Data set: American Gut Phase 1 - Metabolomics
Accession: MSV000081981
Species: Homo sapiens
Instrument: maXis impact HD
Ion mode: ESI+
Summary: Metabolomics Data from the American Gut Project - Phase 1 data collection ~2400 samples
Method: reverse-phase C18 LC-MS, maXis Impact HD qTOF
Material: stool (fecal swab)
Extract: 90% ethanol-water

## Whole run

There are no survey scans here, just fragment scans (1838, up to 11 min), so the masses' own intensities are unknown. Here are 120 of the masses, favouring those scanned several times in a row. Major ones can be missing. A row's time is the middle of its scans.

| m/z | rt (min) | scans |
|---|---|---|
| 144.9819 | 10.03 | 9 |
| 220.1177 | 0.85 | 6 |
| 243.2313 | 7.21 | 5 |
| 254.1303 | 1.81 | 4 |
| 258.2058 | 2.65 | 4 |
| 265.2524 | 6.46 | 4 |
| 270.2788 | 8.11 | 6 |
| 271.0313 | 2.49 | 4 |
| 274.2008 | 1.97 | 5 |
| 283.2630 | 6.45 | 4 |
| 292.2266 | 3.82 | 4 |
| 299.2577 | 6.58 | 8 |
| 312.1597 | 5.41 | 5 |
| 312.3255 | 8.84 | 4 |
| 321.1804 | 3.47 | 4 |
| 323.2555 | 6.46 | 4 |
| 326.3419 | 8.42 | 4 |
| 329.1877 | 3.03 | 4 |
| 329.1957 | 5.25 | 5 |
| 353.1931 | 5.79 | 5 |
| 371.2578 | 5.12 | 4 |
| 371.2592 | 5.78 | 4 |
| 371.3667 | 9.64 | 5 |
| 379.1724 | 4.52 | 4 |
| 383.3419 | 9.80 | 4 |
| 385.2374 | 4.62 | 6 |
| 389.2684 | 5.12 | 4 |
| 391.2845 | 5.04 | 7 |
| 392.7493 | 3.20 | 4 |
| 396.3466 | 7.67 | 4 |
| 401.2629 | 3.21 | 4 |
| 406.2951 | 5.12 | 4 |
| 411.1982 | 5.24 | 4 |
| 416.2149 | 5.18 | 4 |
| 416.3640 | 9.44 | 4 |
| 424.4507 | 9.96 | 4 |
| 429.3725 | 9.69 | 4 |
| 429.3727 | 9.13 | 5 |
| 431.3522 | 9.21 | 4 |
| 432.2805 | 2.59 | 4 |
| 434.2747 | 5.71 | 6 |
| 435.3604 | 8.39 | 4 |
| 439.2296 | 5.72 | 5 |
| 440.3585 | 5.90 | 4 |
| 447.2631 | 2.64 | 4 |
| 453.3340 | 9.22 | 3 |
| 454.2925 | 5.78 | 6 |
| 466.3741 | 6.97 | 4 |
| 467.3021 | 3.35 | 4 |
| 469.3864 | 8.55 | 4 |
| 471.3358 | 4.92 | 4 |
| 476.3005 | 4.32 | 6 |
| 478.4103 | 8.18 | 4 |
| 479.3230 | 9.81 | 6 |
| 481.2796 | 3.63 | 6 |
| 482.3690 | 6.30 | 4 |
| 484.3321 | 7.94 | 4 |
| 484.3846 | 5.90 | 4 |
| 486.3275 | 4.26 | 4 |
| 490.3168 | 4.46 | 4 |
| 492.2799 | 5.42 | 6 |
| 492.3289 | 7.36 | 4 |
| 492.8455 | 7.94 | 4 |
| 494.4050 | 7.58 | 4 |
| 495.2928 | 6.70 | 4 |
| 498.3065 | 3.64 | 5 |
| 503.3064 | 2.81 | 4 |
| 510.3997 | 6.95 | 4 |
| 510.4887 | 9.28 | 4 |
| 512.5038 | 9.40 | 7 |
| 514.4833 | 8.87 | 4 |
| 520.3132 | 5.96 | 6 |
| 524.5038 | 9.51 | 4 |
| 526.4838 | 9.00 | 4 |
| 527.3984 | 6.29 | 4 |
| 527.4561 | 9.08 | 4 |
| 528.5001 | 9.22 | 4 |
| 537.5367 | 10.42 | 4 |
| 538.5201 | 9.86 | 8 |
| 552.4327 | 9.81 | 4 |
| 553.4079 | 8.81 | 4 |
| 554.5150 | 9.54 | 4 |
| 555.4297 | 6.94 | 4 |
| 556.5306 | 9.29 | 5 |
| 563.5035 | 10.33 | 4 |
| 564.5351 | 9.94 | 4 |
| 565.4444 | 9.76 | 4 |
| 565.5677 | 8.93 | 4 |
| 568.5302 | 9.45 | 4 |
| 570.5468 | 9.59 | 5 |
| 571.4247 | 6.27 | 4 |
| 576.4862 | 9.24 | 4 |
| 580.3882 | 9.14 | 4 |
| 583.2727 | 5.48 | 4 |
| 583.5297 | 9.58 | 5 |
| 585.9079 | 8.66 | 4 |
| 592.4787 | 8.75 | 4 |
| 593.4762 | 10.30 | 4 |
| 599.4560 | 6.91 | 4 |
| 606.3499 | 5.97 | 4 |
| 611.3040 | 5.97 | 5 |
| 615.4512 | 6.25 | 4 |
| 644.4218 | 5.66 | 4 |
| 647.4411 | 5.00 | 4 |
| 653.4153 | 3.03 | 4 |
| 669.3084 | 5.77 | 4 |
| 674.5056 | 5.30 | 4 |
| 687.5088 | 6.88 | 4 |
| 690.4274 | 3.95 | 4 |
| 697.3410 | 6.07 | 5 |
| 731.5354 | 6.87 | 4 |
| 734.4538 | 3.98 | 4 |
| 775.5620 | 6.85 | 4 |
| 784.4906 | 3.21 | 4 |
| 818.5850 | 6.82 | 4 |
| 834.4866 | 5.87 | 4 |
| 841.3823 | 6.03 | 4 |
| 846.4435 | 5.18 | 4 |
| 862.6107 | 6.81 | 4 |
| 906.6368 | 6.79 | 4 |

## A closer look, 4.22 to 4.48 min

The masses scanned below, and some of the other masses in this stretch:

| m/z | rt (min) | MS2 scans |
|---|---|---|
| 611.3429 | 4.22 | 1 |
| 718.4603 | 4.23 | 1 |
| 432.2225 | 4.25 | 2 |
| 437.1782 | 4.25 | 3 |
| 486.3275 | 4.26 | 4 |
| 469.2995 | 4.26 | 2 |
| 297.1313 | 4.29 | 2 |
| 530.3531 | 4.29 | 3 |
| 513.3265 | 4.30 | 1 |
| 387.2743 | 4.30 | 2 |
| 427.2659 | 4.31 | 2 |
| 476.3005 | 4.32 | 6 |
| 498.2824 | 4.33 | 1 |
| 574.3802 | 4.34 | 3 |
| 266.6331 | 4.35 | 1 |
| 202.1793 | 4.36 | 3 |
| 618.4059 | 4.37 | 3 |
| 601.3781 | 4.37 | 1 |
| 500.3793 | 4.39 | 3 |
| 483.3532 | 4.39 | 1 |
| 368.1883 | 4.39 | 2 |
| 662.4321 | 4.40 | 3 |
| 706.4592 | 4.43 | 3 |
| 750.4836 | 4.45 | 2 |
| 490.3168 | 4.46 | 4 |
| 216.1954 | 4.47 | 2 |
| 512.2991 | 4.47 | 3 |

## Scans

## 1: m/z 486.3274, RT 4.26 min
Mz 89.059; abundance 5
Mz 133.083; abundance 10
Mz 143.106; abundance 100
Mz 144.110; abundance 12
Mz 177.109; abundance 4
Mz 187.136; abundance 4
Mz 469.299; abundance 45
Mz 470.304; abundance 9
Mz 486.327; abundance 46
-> Ion C22H48NO10+, likely [M+NH4]+ of C22H44O10; structure open. Estimated probability 0.97.
Possible structures for C22H44O10 [M+NH4]+ (probability):
CCCCCC(=O)OCCOCCOCCOCCOCCOCCOCCOCCO: 0.45
something else: 0.55
Peaks:
486.327: C22H48NO10+ precursor
469.299: C22H45O10+ (NH3 lost)
143.106: C8H15O2+
89.059: C4H9O2+

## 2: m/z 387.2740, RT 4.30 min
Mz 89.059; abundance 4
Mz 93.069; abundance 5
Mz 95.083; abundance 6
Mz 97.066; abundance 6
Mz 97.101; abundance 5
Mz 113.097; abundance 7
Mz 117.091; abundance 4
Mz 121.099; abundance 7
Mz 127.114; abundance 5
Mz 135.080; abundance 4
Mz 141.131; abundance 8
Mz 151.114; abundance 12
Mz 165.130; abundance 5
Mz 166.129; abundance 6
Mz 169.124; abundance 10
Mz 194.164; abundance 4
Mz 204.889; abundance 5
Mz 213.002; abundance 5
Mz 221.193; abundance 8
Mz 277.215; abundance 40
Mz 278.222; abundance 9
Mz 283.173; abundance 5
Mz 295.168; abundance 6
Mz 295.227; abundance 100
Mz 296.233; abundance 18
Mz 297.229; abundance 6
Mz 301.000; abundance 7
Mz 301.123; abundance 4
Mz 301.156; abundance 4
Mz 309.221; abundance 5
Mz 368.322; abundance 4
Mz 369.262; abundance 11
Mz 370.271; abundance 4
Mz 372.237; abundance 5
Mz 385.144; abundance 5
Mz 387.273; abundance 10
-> A weak lead: MG 18:2;O2, C21H38O6, [M+H]+. Estimated probability 0.58.
Peaks:
387.273: C21H39O6+ precursor
369.262: C21H37O5+ (H2O lost)
295.227: C18H31O3+ (C3H8O3 lost)
277.215: C18H29O2+
97.101: C7H13+
93.069: C7H9+

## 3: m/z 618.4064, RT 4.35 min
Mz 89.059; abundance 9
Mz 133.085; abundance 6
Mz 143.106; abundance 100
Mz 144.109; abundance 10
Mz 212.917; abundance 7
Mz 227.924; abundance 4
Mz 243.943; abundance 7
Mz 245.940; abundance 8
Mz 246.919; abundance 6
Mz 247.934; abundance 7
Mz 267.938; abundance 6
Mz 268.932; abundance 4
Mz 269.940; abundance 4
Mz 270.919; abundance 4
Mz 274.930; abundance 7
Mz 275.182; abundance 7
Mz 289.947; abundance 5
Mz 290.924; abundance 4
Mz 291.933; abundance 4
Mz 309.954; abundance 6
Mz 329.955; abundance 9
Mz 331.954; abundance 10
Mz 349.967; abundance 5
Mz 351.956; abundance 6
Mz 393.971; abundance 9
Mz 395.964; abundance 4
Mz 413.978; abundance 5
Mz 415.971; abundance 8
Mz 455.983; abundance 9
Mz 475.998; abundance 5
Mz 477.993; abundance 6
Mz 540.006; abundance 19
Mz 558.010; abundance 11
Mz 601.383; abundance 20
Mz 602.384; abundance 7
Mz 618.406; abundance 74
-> Ion C28H60NO13+, likely [M+NH4]+ of C28H56O13; structure open. Estimated probability 0.98.
Possible structures for C28H56O13 [M+NH4]+ (probability):
CCCCCC(=O)OCCOCCOCCOCCOCCOCCOCCOCCOCCOCCOCCO: 0.50
CCC(C)(C)C(=O)OCCOCCOCCOCCOCCOCCOCCOCCOCCOCCOCCO: 0.10
something else: 0.40
Peaks:
618.406: C28H60NO13+ precursor
143.106: C8H15O2+
133.085: C6H13O3+
89.059: C4H9O2+

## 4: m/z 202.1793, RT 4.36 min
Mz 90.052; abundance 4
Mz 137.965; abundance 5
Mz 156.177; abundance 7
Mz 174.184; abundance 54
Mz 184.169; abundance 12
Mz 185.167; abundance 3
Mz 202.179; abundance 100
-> Ion C11H24NO2+, likely [M+H]+ of C11H23NO2; structure open. Estimated probability 0.96.
Possible structures for C11H23NO2 [M+H]+ (probability):
CCCCCCCCN(C=O)CCO (in silico): 0.18
something else: 0.82
Peaks:
202.179: C11H24NO2+ precursor
184.169: C11H22NO+ (H2O lost)
174.184: C10H24NO+ (CO lost)

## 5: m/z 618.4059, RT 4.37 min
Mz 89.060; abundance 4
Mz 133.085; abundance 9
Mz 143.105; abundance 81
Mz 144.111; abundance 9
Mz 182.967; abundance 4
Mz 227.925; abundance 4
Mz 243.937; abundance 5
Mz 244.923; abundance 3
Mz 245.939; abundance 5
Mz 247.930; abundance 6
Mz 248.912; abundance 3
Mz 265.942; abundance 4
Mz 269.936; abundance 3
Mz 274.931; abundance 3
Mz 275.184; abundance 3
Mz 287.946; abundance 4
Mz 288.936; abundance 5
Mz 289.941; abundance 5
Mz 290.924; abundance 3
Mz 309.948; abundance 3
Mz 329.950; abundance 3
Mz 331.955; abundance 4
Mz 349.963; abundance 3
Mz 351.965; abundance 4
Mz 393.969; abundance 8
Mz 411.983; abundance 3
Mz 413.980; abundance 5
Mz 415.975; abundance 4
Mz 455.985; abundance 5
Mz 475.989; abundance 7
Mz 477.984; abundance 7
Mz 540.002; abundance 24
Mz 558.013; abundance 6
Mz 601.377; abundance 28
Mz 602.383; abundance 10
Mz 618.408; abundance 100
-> Ion C28H60NO13+, likely [M+NH4]+ of C28H56O13; structure open. Estimated probability 0.98.
Possible structures for C28H56O13 [M+NH4]+ (probability):
CCCCCC(=O)OCCOCCOCCOCCOCCOCCOCCOCCOCCOCCOCCO: 0.50
CCC(C)(C)C(=O)OCCOCCOCCOCCOCCOCCOCCOCCOCCOCCOCCO: 0.10
something else: 0.40
Peaks:
618.408: C28H60NO13+ precursor
601.377: C28H57O13+ (NH3 lost)
143.105: C8H15O2+
133.085: C6H13O3+
89.060: C4H9O2+

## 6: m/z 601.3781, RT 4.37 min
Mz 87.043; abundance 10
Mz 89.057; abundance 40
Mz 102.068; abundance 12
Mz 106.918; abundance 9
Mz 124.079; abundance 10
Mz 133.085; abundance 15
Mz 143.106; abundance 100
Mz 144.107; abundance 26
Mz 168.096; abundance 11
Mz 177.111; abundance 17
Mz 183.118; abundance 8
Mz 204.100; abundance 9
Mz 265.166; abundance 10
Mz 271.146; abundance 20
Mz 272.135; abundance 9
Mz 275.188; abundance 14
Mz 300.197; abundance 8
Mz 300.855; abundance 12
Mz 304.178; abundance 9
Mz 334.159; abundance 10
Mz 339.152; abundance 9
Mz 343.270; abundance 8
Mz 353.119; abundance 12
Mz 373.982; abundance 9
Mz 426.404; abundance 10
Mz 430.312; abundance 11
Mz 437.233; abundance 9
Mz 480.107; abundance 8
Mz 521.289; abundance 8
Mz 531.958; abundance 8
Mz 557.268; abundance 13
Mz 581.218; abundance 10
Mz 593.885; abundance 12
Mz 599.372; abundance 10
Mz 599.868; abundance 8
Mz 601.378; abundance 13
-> Comes out with scan 3, and together they fit one molecule, C28H56O13, as [M+NH4]+ there and [M+H]+ here. So this ion is probably C28H57O13+.

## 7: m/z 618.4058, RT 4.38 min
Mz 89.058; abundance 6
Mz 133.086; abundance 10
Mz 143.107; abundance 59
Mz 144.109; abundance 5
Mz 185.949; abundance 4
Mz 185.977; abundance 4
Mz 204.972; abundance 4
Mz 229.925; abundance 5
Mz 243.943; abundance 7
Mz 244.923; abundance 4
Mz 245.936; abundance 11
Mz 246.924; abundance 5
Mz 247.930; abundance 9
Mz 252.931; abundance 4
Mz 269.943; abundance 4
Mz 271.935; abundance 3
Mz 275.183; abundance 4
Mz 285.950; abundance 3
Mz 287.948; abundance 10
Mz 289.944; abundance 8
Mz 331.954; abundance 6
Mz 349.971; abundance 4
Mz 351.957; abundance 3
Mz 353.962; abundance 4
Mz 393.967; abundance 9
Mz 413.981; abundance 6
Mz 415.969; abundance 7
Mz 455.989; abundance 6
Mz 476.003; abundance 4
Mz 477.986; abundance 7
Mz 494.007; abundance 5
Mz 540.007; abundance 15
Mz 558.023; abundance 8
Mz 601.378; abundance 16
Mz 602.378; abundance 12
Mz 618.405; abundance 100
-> Ion formula C28H60NO13+; adduct and structure open. A better scan would help confirm this.

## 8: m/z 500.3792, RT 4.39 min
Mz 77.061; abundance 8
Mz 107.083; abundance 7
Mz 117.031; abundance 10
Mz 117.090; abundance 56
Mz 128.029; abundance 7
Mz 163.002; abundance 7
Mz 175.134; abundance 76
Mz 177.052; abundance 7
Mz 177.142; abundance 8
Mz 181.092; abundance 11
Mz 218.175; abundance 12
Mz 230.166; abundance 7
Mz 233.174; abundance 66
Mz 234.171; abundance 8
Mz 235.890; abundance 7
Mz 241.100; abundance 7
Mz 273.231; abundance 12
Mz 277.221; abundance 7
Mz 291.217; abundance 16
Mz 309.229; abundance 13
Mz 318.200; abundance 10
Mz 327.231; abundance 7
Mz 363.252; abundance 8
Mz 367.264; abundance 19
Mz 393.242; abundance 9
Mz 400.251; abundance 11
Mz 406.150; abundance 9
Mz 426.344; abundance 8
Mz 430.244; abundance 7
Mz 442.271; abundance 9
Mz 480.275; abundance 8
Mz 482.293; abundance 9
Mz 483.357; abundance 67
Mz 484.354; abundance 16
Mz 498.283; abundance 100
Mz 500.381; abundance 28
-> Tentative composition C24H54NO9+.

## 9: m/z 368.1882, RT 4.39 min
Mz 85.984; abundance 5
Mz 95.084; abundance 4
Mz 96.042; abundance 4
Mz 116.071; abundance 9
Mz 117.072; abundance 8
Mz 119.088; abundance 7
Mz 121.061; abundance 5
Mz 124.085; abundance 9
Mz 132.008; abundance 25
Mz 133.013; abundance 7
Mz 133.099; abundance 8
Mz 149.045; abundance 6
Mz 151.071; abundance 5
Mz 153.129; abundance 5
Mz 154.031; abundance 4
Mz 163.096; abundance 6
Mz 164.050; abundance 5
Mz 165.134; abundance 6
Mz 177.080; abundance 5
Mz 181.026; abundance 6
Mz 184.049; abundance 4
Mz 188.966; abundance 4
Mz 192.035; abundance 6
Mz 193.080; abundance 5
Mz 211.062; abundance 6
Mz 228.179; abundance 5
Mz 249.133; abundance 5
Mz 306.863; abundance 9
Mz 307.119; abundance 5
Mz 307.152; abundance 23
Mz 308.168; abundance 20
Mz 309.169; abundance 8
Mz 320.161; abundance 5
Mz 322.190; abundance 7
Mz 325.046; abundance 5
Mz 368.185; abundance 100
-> Ion formula C19H30NO4S+; adduct and structure open. A better scan would help confirm this.

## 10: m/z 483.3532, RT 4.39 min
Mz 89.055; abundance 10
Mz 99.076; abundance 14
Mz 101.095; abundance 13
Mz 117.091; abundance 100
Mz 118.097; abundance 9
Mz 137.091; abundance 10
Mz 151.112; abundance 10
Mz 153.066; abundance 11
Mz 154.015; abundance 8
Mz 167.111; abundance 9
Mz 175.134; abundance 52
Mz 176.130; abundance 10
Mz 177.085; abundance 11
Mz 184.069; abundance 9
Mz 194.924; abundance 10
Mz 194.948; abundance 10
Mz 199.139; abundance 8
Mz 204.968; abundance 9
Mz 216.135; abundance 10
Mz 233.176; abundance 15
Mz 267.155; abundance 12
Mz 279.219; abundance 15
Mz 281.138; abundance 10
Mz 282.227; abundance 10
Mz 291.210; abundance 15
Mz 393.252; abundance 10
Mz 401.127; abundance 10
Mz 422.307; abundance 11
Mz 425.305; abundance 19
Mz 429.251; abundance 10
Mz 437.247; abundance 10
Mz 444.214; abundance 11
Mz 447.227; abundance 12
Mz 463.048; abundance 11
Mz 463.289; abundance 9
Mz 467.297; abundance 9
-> Likely PPG (8), CC(O)COC(C)COC(C)COC(C)COC(C)COC(C)COC(C)COC(C)CO (C24H50O9, [M+H]+).

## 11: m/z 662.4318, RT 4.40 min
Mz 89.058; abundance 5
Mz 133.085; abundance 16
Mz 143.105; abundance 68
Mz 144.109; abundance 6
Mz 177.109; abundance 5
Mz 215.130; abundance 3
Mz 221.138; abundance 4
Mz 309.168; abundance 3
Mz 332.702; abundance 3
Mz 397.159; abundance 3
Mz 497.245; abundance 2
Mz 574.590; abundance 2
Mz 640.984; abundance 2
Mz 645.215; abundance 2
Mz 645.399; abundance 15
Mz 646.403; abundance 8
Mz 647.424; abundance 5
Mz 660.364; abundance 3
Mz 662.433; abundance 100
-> Ion formula C30H64NO14+; adduct and structure open. A better scan would help confirm this. Estimated probability 0.93.
Peaks:
662.433: C30H64NO14+ precursor
645.399: C30H61O14+ (NH3 lost)
221.138: C10H21O5+
143.105: C8H15O2+
133.085: C6H13O3+

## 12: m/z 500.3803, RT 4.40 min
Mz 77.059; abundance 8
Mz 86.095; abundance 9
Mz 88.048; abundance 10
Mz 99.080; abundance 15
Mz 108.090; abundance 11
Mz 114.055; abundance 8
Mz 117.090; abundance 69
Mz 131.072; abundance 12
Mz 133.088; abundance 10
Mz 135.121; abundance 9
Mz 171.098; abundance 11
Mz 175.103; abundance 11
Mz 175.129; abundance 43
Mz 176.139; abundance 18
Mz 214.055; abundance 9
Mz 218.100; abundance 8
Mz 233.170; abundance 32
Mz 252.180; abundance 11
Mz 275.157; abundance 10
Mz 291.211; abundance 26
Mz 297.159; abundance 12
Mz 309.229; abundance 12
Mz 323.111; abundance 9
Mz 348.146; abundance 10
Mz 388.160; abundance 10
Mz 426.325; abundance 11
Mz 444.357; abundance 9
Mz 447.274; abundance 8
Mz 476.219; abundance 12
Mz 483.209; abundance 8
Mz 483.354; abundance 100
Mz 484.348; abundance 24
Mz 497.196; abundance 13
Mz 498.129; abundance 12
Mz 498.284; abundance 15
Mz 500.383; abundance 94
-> Comes out with scan 10, and the two masses fit one molecule, C24H50O9, as [M+H]+ there and [M+NH4]+ here. Without that clue: Fragments with one fitting formula: 114.055 C5H8NO2+, 86.095 C5H12N+, 77.059 C3H9O2+.

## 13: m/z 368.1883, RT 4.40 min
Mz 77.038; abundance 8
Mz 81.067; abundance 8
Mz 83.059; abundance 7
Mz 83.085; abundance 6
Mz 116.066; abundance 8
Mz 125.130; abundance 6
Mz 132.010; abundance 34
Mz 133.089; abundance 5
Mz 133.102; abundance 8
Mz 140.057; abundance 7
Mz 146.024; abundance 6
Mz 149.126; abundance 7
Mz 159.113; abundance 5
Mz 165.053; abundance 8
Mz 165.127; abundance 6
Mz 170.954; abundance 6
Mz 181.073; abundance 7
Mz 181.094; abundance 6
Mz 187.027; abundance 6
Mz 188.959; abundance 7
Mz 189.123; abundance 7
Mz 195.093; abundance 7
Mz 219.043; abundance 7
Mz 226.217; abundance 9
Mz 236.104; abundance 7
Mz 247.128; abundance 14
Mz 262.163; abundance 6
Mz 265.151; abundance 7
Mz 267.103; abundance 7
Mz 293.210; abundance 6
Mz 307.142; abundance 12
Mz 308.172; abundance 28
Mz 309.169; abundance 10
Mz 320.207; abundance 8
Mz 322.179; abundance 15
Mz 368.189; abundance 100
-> Tentative composition C19H30NO4S+. A better scan would help confirm this.

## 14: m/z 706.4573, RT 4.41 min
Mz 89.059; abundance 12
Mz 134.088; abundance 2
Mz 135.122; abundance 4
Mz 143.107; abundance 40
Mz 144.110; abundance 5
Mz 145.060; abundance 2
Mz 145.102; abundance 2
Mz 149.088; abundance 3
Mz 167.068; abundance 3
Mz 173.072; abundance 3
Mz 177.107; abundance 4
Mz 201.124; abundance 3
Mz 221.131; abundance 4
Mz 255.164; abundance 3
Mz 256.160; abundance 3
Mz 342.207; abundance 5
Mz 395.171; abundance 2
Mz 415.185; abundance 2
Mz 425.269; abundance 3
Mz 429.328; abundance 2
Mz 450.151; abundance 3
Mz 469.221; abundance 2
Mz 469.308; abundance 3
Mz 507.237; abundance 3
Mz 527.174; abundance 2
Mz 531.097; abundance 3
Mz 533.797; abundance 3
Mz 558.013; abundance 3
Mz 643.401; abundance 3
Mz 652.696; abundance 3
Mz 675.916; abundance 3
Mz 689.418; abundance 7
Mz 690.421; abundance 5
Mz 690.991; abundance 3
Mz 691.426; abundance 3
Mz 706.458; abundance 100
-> Tentative composition C32H68NO15+. A better scan would help confirm this.

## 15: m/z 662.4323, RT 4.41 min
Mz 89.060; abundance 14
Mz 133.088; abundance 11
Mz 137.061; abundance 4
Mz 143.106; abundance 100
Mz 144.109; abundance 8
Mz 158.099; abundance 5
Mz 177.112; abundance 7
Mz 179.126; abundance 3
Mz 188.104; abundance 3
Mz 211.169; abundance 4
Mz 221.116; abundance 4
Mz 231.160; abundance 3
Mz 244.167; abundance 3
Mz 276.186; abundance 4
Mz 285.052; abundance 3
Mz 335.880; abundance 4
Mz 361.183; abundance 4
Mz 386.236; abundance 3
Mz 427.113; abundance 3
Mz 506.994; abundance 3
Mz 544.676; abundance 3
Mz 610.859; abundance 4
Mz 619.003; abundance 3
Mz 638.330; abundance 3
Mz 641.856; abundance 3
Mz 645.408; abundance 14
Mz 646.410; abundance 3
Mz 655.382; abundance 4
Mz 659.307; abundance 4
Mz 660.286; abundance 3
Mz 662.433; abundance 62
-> Ion formula C30H64NO14+; adduct and structure open. Estimated probability 0.93.
Peaks:
662.433: C30H64NO14+ precursor
361.183: C17H29O8+
221.116: C13H17O3+
177.112: C8H17O4+
143.106: C8H15O2+
133.088: C9H11N+•

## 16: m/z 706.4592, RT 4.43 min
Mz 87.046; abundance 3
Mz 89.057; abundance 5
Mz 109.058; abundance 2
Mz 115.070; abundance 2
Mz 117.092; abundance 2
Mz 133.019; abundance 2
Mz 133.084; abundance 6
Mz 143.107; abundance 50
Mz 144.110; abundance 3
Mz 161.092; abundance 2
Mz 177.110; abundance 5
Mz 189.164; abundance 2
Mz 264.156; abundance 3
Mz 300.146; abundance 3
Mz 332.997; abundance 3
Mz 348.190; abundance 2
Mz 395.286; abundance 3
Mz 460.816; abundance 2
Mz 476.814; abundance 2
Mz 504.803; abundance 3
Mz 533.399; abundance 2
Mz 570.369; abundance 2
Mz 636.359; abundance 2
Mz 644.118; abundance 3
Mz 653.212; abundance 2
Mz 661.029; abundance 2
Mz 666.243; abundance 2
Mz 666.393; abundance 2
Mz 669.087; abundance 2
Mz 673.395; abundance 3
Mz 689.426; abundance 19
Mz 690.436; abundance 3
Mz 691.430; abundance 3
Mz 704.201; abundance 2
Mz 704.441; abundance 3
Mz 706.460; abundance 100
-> Tentative composition C32H68NO15+. Estimated probability 0.60.
Peaks:
706.460: C32H68NO15+ precursor
689.426: C32H65O15+ (NH3 lost)
189.164: C14H21+
143.107: C8H15O2+

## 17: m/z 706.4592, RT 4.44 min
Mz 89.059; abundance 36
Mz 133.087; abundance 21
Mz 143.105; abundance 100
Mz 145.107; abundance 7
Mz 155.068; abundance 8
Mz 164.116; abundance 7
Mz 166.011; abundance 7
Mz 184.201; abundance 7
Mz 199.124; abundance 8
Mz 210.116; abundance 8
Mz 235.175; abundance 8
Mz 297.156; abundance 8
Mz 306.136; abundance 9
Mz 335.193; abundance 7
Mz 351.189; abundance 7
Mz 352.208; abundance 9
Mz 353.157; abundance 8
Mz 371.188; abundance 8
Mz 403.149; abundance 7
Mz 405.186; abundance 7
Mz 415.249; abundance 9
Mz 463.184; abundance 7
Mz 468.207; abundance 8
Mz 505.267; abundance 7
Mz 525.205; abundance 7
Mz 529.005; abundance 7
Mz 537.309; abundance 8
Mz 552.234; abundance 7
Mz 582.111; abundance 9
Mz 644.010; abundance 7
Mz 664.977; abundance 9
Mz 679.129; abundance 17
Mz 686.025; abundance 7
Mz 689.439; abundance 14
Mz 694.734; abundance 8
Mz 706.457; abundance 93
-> Tentative composition C32H68NO15+. A better scan would help confirm this.

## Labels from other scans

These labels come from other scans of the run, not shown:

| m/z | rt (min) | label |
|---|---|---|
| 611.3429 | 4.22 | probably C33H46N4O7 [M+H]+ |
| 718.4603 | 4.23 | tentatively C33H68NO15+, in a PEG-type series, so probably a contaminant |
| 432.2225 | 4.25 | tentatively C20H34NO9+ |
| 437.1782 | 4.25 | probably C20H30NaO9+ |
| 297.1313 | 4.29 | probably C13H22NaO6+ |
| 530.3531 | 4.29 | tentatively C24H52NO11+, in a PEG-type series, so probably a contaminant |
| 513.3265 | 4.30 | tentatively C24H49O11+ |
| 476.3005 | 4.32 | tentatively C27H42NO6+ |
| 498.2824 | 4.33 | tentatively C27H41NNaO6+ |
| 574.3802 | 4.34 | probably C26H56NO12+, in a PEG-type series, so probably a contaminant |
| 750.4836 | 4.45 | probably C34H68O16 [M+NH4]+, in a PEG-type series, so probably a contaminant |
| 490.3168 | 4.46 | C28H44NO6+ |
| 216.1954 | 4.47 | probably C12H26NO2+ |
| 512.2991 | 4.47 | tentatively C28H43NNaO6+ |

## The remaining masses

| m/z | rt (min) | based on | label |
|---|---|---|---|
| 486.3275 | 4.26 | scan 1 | probably C22H44O10 [M+NH4]+, in a PEG-type series, so probably a contaminant |
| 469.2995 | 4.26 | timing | probably [M+H]+ of the molecule that gives 486.3275 (C22H44O10), in a PEG-type series, so probably a contaminant |
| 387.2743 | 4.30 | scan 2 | tentatively MG 18:2;O2, C21H38O6 [M+H]+ |
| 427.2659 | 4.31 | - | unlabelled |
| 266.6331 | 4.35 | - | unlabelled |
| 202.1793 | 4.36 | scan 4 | probably C11H23NO2 [M+H]+ |
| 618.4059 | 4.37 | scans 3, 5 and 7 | probably C28H56O13 [M+NH4]+, in a PEG-type series, so probably a contaminant |
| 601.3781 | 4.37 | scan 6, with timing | probably [M+H]+ of the molecule that gives 618.4059 (C28H56O13), in a PEG-type series, so probably a contaminant |
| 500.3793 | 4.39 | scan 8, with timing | probably [M+NH4]+ of the molecule that gives 483.3532 (likely PPG (8)), usually a lab contaminant |
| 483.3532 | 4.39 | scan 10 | likely PPG (8), C24H50O9 [M+H]+, usually a lab contaminant |
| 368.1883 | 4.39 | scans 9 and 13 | probably C19H30NO4S+ |
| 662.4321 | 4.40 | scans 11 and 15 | probably C30H64NO14+, in a PEG-type series, so probably a contaminant |
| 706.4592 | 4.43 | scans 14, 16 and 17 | tentatively C32H68NO15+, in a PEG-type series, so probably a contaminant |

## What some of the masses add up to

- At 4.26 min, 2 masses probably come from one molecule, C22H44O10, in a PEG-type series, so probably a contaminant: 486.3275 [M+NH4]+ and 469.2995 [M+H]+.
- At 4.37 min, 2 masses probably come from one molecule, C28H56O13, in a PEG-type series, so probably a contaminant: 618.4059 [M+NH4]+ and 601.3781 [M+H]+.
- At 4.39 min, 2 masses probably come from one molecule, likely PPG (8) (C24H50O9), usually a lab contaminant: 483.3532 [M+H]+ and 500.3793 [M+NH4]+.